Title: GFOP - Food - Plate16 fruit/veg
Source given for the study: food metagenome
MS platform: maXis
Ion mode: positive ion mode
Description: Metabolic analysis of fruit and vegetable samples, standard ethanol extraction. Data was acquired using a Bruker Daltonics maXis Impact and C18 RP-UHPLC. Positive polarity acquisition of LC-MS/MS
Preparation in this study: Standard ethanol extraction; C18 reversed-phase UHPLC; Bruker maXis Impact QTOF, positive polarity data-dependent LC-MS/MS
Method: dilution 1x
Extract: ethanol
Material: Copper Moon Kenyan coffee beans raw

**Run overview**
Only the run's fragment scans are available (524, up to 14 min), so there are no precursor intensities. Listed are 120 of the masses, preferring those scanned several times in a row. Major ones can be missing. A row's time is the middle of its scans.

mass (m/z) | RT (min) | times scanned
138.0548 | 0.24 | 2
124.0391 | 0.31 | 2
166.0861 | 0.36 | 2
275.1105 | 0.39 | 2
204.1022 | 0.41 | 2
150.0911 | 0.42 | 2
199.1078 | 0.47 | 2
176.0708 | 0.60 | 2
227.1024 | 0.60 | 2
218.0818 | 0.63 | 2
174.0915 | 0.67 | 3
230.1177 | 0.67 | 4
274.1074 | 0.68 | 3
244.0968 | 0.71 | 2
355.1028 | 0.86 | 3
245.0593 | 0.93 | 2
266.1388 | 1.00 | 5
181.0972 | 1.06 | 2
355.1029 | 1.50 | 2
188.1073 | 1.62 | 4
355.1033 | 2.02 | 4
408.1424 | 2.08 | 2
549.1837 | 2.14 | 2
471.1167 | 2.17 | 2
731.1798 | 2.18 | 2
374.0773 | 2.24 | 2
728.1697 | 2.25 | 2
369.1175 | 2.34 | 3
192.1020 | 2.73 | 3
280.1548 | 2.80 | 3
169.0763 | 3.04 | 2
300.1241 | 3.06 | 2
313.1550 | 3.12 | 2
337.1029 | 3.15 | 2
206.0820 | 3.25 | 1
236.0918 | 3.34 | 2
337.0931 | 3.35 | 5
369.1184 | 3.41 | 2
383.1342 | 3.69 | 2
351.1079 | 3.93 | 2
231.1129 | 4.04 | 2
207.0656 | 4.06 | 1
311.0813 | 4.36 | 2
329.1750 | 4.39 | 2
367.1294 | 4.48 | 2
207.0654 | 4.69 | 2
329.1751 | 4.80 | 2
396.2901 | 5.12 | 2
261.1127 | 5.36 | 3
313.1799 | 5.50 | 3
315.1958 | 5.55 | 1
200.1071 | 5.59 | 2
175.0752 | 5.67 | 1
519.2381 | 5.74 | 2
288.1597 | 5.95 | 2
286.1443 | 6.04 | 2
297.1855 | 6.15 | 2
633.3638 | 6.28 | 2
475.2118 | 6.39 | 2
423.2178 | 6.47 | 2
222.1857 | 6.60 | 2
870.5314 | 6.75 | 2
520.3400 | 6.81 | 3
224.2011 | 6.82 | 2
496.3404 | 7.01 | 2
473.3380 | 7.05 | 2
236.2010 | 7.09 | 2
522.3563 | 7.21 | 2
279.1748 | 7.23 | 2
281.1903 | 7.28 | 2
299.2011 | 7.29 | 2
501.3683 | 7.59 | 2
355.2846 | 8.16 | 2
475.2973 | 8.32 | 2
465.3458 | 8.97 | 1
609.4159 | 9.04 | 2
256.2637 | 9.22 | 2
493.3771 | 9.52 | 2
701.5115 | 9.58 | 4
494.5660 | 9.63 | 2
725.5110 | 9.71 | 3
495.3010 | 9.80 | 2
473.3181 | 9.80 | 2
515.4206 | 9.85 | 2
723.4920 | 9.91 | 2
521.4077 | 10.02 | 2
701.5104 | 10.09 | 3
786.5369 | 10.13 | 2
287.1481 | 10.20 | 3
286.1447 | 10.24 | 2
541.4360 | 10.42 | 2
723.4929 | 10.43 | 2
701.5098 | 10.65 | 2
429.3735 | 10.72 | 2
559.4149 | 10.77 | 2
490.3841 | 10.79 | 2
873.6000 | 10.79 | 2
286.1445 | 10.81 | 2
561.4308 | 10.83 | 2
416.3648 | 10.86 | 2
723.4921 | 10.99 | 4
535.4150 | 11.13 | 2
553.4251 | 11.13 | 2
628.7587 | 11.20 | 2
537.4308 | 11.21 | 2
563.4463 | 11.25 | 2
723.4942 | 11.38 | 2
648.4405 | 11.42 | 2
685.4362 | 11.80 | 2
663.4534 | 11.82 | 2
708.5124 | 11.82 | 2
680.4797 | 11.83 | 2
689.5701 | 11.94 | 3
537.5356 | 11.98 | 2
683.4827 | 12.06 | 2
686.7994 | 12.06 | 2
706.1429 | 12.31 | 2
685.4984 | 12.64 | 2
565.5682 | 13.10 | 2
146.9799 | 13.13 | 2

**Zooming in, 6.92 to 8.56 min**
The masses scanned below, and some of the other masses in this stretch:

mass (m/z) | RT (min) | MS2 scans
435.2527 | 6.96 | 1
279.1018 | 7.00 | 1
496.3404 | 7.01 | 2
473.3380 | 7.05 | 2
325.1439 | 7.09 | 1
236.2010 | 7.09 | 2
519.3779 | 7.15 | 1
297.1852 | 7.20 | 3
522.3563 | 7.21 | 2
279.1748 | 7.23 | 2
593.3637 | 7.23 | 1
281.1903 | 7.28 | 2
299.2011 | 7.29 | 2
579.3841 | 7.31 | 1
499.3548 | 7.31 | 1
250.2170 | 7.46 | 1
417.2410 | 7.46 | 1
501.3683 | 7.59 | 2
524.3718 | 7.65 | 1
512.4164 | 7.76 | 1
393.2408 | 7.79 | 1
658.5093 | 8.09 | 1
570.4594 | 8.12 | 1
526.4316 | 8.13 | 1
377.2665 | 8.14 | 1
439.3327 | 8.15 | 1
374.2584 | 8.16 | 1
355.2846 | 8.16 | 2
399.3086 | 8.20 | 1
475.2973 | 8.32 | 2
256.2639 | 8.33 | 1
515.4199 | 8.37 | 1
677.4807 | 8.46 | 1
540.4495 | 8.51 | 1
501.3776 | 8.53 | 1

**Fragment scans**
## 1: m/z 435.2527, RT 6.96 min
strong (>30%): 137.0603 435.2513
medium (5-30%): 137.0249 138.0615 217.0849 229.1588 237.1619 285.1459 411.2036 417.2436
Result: No confident match or formula.

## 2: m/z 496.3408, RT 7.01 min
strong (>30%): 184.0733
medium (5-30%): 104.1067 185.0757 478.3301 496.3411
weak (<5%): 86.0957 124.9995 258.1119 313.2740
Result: Level 3: LPC 16:0 | C24H50NO7P | [M+H]+.
Peaks:
104.1067 C5H14NO+
124.9995 C2H6O4P+
184.0733 C5H15NO4P+
313.2740 C19H37O3+
478.3301 C24H49NO6P+ (loss of H2O)
496.3411 C24H51NO7P+ precursor

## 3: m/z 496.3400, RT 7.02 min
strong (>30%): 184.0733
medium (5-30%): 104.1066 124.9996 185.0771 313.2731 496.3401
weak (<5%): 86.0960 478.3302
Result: lysophosphatidylcholine; LPC 16:0; C24H50NO7P; [M+H]+.
Peaks:
86.0960 C5H12N+
104.1066 C5H14NO+
124.9996 C2H6O4P+
184.0733 C5H15NO4P+
313.2731 C19H37O3+
478.3302 C24H49NO6P+ (loss of H2O)
496.3401 C24H51NO7P+ precursor

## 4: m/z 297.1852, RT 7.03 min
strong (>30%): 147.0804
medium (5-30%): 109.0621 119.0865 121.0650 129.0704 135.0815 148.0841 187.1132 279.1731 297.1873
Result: Composition C20H25O2+; not identified further. Confidence 1.00.
Peaks:
121.0650 C8H9O+
129.0704 C10H9+
147.0804 C10H11O+
279.1731 C20H23O+ (loss of H2O)
297.1873 C20H25O2+ precursor
Possible structures for C20H24O2 [M+H]+ (probability):
Exemestane, C=C1CC2C(CCC3(C)C(=O)CCC23)C2(C)C=CC(=O)C=C12: 0.10
C=C1C(=O)C=CC2(C)C1CCC13CC(C)(CCC12)C(=O)C3=C: 0.04
not listed: 0.86

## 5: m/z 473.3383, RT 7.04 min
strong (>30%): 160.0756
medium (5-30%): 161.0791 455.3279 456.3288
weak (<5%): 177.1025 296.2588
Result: C28H45N2O4+; most likely C28H44N2O4 as [M+H]+. No structure assigned. Confidence 0.98.
Peaks:
160.0756 C10H10NO+
296.2588 C18H34NO2+
455.3279 C28H43N2O3+ (loss of H2O)
Possible structures for C28H44N2O4 [M+H]+ (probability):
O=C(O)CCCCCCCCCCCCCCCCC(=O)NCCc1c[nH]c2ccc(O)cc12 (in silico): 0.19
not listed: 0.81

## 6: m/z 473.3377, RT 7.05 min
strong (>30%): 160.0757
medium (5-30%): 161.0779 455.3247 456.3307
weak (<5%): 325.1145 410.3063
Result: C28H45N2O4+; most likely C28H44N2O4 as [M+H]+. No structure assigned. Confidence 0.99. Class: Indoles and derivatives.
Peaks:
160.0757 C10H10NO+
455.3247 C28H43N2O3+ (loss of H2O)
Possible structures for C28H44N2O4 [M+H]+ (probability):
O=C(O)CCCCCCCCCCCCCCCCC(=O)NCCc1c[nH]c2ccc(O)cc12 (in silico): 0.19
not listed: 0.81

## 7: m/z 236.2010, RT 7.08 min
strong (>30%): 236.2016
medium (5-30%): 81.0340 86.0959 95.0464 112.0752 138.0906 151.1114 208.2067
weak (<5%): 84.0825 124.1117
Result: Likely the lipid FA 10:2 amide of piperidine (C15H25NO, [M+H]+). Confidence 0.75.
Peaks:
81.0340 C5H5O+
86.0959 C5H12N+
112.0752 C6H10NO+
124.1117 C8H14N+
138.0906 C8H12NO+ (loss of C7H14)
151.1114 C10H15O+ (loss of C5H11N)
236.2016 C15H26NO+ precursor

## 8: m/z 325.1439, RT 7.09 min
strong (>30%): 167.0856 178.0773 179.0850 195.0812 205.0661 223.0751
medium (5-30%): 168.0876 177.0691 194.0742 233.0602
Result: C20H21O4+; most likely C20H20O4 as [M+H]+. No structure assigned. Confidence 0.95.
Peaks:
167.0856 C13H11+
177.0691 C14H9+
178.0773 C14H10+•
179.0850 C14H11+
223.0751 C15H11O2+
Possible structures for C20H20O4 [M+H]+ (probability):
diethyl (E)-2,3-diphenylbut-2-enedioate, CCOC(=O)C(=C(C(=O)OCC)c1ccccc1)c1ccccc1: 0.34
not listed: 0.66

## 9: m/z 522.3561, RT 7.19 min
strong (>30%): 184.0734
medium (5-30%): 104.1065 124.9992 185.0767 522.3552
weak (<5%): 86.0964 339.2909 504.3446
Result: LPC 18:1, C26H52NO7P, [M+H]+; lysophosphatidylcholine by its class-specific fragments. The chain is known only by its carbons and double bonds.
Peaks:
104.1065 C5H14NO+
124.9992 C2H6O4P+
184.0734 C5H15NO4P+
504.3446 C26H51NO6P+ (loss of H2O)
522.3552 C26H53NO7P+ precursor

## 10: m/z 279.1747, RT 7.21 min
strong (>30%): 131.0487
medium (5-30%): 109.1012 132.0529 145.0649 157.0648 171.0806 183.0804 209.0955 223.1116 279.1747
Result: Composition C20H23O+; not identified further. Confidence 0.91.
Peaks:
109.1012 C8H13+
131.0487 C9H7O+
145.0649 C10H9O+
157.0648 C11H9O+
171.0806 C12H11O+
183.0804 C13H11O+ (loss of C7H12)
209.0955 C15H13O+ (loss of C5H10)
223.1116 C16H15O+ (loss of C4H8)
279.1747 C20H23O+ precursor

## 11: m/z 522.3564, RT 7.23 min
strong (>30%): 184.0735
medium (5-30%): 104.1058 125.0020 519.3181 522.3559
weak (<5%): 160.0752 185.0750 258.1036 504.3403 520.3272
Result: Fragments are those of a lysophosphatidylcholine. Mass fits LPC 18:1, C26H52NO7P, as [M+H]+.
Peaks:
104.1058 C5H14NO+
184.0735 C5H15NO4P+
522.3559 C26H53NO7P+ precursor

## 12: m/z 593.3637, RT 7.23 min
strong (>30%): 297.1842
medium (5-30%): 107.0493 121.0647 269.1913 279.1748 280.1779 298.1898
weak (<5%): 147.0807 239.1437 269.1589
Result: Tentative composition C40H49O4+. Confidence 0.52.
Peaks:
107.0493 C7H7O+
121.0647 C8H9O+
279.1748 C20H23O+
297.1842 C20H25O2+

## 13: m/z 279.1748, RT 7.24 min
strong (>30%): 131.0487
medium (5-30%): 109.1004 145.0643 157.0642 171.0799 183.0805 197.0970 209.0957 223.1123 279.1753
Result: Composition C20H23O+; not identified further. Confidence 0.91.
Peaks:
109.1004 C8H13+
131.0487 C9H7O+
145.0643 C10H9O+
157.0642 C11H9O+
171.0799 C12H11O+
183.0805 C13H11O+ (loss of C7H12)
209.0957 C15H13O+ (loss of C5H10)
223.1123 C16H15O+ (loss of C4H8)
279.1753 C20H23O+ precursor
Possible structures for C20H24O2 [M+H-H2O]+ (probability):
C#Cc1cc2c(cc1O)CCC1C2CCC2(C)C(O)CCC12: 0.14
not listed: 0.86

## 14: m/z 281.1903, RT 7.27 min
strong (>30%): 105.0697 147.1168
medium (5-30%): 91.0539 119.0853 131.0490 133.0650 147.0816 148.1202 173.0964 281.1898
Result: Composition C20H25O+; not identified further. Confidence 0.99.
Peaks:
91.0539 C7H7+
105.0697 C8H9+
119.0853 C9H11+
131.0490 C9H7O+
133.0650 C9H9O+
147.1168 C11H15+
173.0964 C12H13O+
281.1898 C20H25O+ precursor

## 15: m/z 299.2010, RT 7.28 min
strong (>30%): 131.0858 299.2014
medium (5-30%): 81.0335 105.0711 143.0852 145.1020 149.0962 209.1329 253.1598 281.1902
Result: Cafestol, CC12CCc3occc3C1CCC13CC(CCC12)C(O)(CO)C3; C20H28O3, [M+H-H2O]+. No standard was run. Confidence 0.99.
Peaks:
81.0335 C5H5O+
131.0858 C10H11+
143.0852 C11H11+
149.0962 C10H13O+
209.1329 C16H17+ (loss of C4H10O2)
281.1902 C20H25O+ (loss of H2O)
299.2014 C20H27O2+ precursor
Possible structures for C20H28O3 [M+H-H2O]+ (probability):
Cafestol, CC12CCc3occc3C1CCC13CC(CCC12)C(O)(CO)C3: 0.99
not listed: 0.01

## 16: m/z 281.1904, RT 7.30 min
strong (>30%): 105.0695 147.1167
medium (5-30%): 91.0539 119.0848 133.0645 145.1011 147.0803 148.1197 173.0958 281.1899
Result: Appears at about the same time as scan 15, and together they fit one molecule, C20H28O3, as [M+H-H2O]+ there and [M+H-2H2O]+ here. The ion is then C20H25O+.
Peaks:
91.0539 C7H7+
105.0695 C8H9+
119.0848 C9H11+
133.0645 C9H9O+
145.1011 C11H13+
147.0803 C10H11O+
147.1167 C11H15+
173.0958 C12H13O+
281.1899 C20H25O+ precursor

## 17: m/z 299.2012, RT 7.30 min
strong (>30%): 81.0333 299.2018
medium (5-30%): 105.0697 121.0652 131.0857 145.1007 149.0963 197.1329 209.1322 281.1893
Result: Composition C20H27O2+; not identified further. Confidence 1.00.
Peaks:
81.0333 C5H5O+
105.0697 C8H9+
121.0652 C8H9O+
131.0857 C10H11+
145.1007 C11H13+
149.0963 C10H13O+
197.1329 C15H17+
209.1322 C16H17+ (loss of C4H10O2)
281.1893 C20H25O+ (loss of H2O)
299.2018 C20H27O2+ precursor

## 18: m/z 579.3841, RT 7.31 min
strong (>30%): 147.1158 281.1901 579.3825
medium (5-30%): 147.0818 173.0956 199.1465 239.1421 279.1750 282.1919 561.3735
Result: Mass differences fit H2O to 561.3735. Small ions: 147.1158 C11H15+.

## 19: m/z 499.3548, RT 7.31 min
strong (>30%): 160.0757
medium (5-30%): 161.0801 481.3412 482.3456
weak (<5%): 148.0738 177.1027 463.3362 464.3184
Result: C30H47N2O4+; most likely C30H46N2O4 as [M+H]+. No structure assigned. Confidence 0.84.
Peaks:
160.0757 C10H10NO+
481.3412 C30H45N2O3+ (loss of H2O)

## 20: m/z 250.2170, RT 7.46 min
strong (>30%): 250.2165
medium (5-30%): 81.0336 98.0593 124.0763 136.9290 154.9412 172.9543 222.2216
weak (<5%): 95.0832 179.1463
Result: Mass differences fit CO to 222.2216. Small ions: 81.0336 C5H5O+.

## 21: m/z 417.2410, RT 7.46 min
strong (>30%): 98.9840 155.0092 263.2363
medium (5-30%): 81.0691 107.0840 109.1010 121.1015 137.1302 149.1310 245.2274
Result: Small ions: 121.1015 C9H13+, 109.1010 C8H13+, 81.0691 C6H9+.

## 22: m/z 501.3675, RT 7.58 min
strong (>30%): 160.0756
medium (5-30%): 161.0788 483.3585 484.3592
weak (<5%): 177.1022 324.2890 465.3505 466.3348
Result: C30H49N2O4+; most likely C30H48N2O4 as [M+H]+. No structure assigned. Confidence 0.99. Class: Indoles and derivatives.
Peaks:
160.0756 C10H10NO+
483.3585 C30H47N2O3+ (loss of H2O)
Possible structures for C30H48N2O4 [M+H]+ (probability):
O=C(O)CCCCCCCCCCCCCCCCCCC(=O)NCCc1c[nH]c2ccc(O)cc12 (in silico): 0.18
not listed: 0.82

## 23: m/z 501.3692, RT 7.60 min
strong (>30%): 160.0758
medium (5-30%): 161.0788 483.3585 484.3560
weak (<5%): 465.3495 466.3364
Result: C30H49N2O4+; most likely C30H48N2O4 as [M+H]+. No structure assigned. Confidence 0.99. Class: Indoles and derivatives.
Peaks:
160.0758 C10H10NO+
483.3585 C30H47N2O3+ (loss of H2O)
Possible structures for C30H48N2O4 [M+H]+ (probability):
O=C(O)CCCCCCCCCCCCCCCCCCC(=O)NCCc1c[nH]c2ccc(O)cc12 (in silico): 0.18
not listed: 0.82

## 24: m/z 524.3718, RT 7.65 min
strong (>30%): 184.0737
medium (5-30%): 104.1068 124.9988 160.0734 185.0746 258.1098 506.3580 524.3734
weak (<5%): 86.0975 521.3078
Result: LPC 18:0, C26H54NO7P, [M+H]+; lysophosphatidylcholine by its class-specific fragments. Branching and the place of the chain on the backbone are not determined.
Peaks:
104.1068 C5H14NO+
124.9988 C2H6O4P+
184.0737 C5H15NO4P+
258.1098 C8H21NO6P+
506.3580 C26H53NO6P+ (loss of H2O)
524.3734 C26H55NO7P+ precursor

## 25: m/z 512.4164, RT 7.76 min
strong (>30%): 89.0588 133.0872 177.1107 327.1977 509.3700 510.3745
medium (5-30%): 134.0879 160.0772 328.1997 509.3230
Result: Composition C26H58NO8+; not identified further. A better scan would help confirm this.

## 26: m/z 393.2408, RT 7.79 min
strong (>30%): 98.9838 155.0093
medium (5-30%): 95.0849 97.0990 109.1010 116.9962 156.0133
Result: Composition C19H38O6P+; not identified further. Confidence 0.99. Class: Glycerophospholipids.
Peaks:
95.0849 C7H11+
98.9838 H4O4P+
109.1010 C8H13+
155.0093 C3H8O5P+

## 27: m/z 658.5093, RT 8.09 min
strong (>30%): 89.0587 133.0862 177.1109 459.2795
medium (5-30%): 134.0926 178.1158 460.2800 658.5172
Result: C33H72NO11+; most likely C33H68O11 as [M+NH4]+. No structure assigned. Confidence 0.92. Class: Organooxygen compounds.
Peaks:
89.0587 C4H9O2+
133.0862 C6H13O3+
177.1109 C8H17O4+
459.2795 C20H43O11+
Possible structures for C33H68O11 [M+NH4]+ (probability):
CCCCCCCCCCCC(C)OCCOCCOCCOCCOCCOCCOCCOCCOCCOCCO: 0.13
C13-Alcohol-10-ethoxylate, CCCCCCCCCCCCCOCCOCCOCCOCCOCCOCCOCCOCCOCCOCCO: 0.11
not listed: 0.76

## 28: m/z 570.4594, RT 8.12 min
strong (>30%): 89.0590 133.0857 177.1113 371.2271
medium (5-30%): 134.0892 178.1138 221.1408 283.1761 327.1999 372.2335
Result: C29H64NO9+; most likely C29H60O9 as [M+NH4]+. No structure assigned. Confidence 0.94. Class: Organooxygen compounds.
Peaks:
89.0590 C4H9O2+
133.0857 C6H13O3+
177.1113 C8H17O4+
327.1999 C14H31O8+
371.2271 C16H35O9+
Possible structures for C29H60O9 [M+NH4]+ (probability):
CCCCCCCCCCCC(C)OCCOCCOCCOCCOCCOCCOCCOCCO: 0.26
CCCCCCCCCCCCCOCCOCCOCCOCCOCCOCCOCCOCCO: 0.14
CCCCCCCCCCC(CC)OCCOCCOCCOCCOCCOCCOCCOCCO (in silico): 0.04
CCCCCCC(CCCCCC)OCCOCCOCCOCCOCCOCCOCCOCCO (in silico): 0.03
not listed: 0.53

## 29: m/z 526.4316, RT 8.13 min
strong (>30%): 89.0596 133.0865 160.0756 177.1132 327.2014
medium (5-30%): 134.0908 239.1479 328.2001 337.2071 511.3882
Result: Composition C27H60NO8+; not identified further. Confidence 0.97. Class: Organooxygen compounds.
Peaks:
160.0756 C10H10NO+
239.1479 C10H23O6+
327.2014 C14H31O8+

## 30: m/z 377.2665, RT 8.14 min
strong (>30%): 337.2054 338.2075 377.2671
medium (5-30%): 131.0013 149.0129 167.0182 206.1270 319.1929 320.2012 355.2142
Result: Composition C21H38NaO4+; not identified further. Another ion of the same compound would help confirm this. Some main peaks are unassigned, so the spectrum may be mixed.

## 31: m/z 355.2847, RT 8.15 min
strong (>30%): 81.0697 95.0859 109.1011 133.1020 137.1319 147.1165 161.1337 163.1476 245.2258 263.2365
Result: C21H39O4+; most likely C21H38O4 as [M+H]+. No structure assigned. Confidence 0.95.
Peaks:
81.0697 C6H9+
95.0859 C7H11+
109.1011 C8H13+
137.1319 C10H17+
147.1165 C11H15+
163.1476 C12H19+
245.2258 C18H29+
263.2365 C18H31O+ (loss of C3H8O3)

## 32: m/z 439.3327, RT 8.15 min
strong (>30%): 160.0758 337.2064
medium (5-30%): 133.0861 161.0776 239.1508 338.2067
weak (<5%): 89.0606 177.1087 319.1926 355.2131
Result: C28H43N2O2+; most likely C28H42N2O2 as [M+H]+. No structure assigned. Confidence 0.78. Class: Indoles and derivatives.
Peaks:
160.0758 C10H10NO+

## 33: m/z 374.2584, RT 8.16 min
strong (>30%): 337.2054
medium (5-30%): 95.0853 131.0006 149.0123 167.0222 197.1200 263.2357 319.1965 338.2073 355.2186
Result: Small ions: 95.0853 C7H11+.

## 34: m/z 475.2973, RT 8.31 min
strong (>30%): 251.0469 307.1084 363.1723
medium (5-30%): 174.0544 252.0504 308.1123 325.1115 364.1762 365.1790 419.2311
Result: C28H44O4P+; most likely C28H43O4P as [M+H]+. No structure assigned. Confidence 0.90. Class: Organic phosphoric acids and derivatives.
Peaks:
251.0469 C12H12O4P+
307.1084 C16H20O4P+
363.1723 C20H28O4P+

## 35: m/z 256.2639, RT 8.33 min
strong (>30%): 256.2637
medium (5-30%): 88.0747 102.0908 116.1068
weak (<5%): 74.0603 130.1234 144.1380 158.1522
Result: [M+H]+ of C16H33NO; probably amylamine-C11:0, CCCCCCCCCCC(=O)NCCCCC or a near isomer. Confidence 0.74. Class: Fatty Acyls.
Peaks:
74.0603 C3H8NO+
88.0747 C4H10NO+
102.0908 C5H12NO+
116.1068 C6H14NO+
130.1234 C7H16NO+
144.1380 C8H18NO+
256.2637 C16H34NO+ precursor

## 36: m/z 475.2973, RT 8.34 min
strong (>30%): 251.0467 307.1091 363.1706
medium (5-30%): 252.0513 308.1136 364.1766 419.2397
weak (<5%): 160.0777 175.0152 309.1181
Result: C28H44O4P+; most likely C28H43O4P as [M+H]+. No structure assigned. Confidence 0.90. Class: Organic phosphoric acids and derivatives.
Peaks:
251.0467 C12H12O4P+
307.1091 C16H20O4P+
363.1706 C20H28O4P+

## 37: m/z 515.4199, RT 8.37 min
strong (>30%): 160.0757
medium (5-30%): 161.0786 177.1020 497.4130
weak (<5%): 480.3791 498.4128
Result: Formula candidates: C27H55N4O5+ 0.21.

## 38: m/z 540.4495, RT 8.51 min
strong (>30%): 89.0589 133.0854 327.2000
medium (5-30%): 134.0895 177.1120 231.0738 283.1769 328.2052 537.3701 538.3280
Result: C28H62NO8+; most likely C28H58O8 as [M+NH4]+. No structure assigned. Confidence 0.85.
Peaks:
327.2000 C14H31O8+
Possible structures for C28H58O8 [M+NH4]+ (probability):
CCCCCCCCCCCCCCOCCOCCOCCOCCOCCOCCOCCO: 0.36
CCCCCCCCCCCCC(C)OCCOCCOCCOCCOCCOCCOCCO (in silico): 0.05
not listed: 0.59

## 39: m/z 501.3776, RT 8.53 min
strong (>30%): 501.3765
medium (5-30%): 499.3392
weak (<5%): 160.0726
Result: Tentative composition C26H54NaO7+. Another ion of the same compound would help confirm this.

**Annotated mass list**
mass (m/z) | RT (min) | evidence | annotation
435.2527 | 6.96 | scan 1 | no label
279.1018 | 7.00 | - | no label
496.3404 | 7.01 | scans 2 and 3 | LPC 16:0, C24H50NO7P [M+H]+
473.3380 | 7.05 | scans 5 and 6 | probably C28H44N2O4 [M+H]+
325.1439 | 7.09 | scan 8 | probably C20H20O4 [M+H]+
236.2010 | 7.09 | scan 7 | likely FA 10:2 amide of piperidine, C15H25NO [M+H]+
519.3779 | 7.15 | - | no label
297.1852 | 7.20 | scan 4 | C20H25O2+
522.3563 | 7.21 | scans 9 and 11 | LPC 18:1, C26H52NO7P [M+H]+
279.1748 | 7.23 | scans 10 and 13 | C20H23O+
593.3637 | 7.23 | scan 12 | tentatively C40H49O4+
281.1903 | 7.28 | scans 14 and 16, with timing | probably [M+H-2H2O]+ of the molecule that gives 299.2011 (Cafestol)
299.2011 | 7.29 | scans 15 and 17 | Cafestol, C20H28O3 [M+H-H2O]+
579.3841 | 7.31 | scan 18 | no label
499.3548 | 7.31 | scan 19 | probably C30H46N2O4 [M+H]+
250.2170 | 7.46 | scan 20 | no label
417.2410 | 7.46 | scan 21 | no label
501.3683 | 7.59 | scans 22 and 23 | probably C30H48N2O4 [M+H]+
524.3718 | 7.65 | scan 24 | LPC 18:0, C26H54NO7P [M+H]+
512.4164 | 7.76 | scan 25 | probably C26H58NO8+
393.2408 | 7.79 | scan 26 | C19H38O6P+
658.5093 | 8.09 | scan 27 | probably C33H68O11 [M+NH4]+
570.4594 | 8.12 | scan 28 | probably C29H60O9 [M+NH4]+
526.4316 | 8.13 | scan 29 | C27H60NO8+
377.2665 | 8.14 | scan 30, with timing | probably [M+Na]+ of the molecule that gives 355.2846 (C21H38O4)
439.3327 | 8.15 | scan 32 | probably C28H42N2O2 [M+H]+
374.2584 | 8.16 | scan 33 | no label
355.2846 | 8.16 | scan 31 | probably C21H38O4 [M+H]+
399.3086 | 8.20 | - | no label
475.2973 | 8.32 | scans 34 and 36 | probably C28H43O4P [M+H]+
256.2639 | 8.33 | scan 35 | likely amylamine-C11:0 or an isomer, C16H33NO [M+H]+
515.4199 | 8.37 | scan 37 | no label
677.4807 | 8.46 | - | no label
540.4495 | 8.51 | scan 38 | probably C28H58O8 [M+NH4]+
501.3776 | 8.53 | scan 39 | tentatively C26H54NaO7+

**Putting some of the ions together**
- At 7.29 min, 2 masses probably come from one molecule, Cafestol (C20H28O3): 299.2011 [M+H-H2O]+ and 281.1903 [M+H-2H2O]+.
- At 8.16 min, 2 masses probably come from one molecule, C21H38O4: 355.2846 [M+H]+ and 377.2665 [M+Na]+.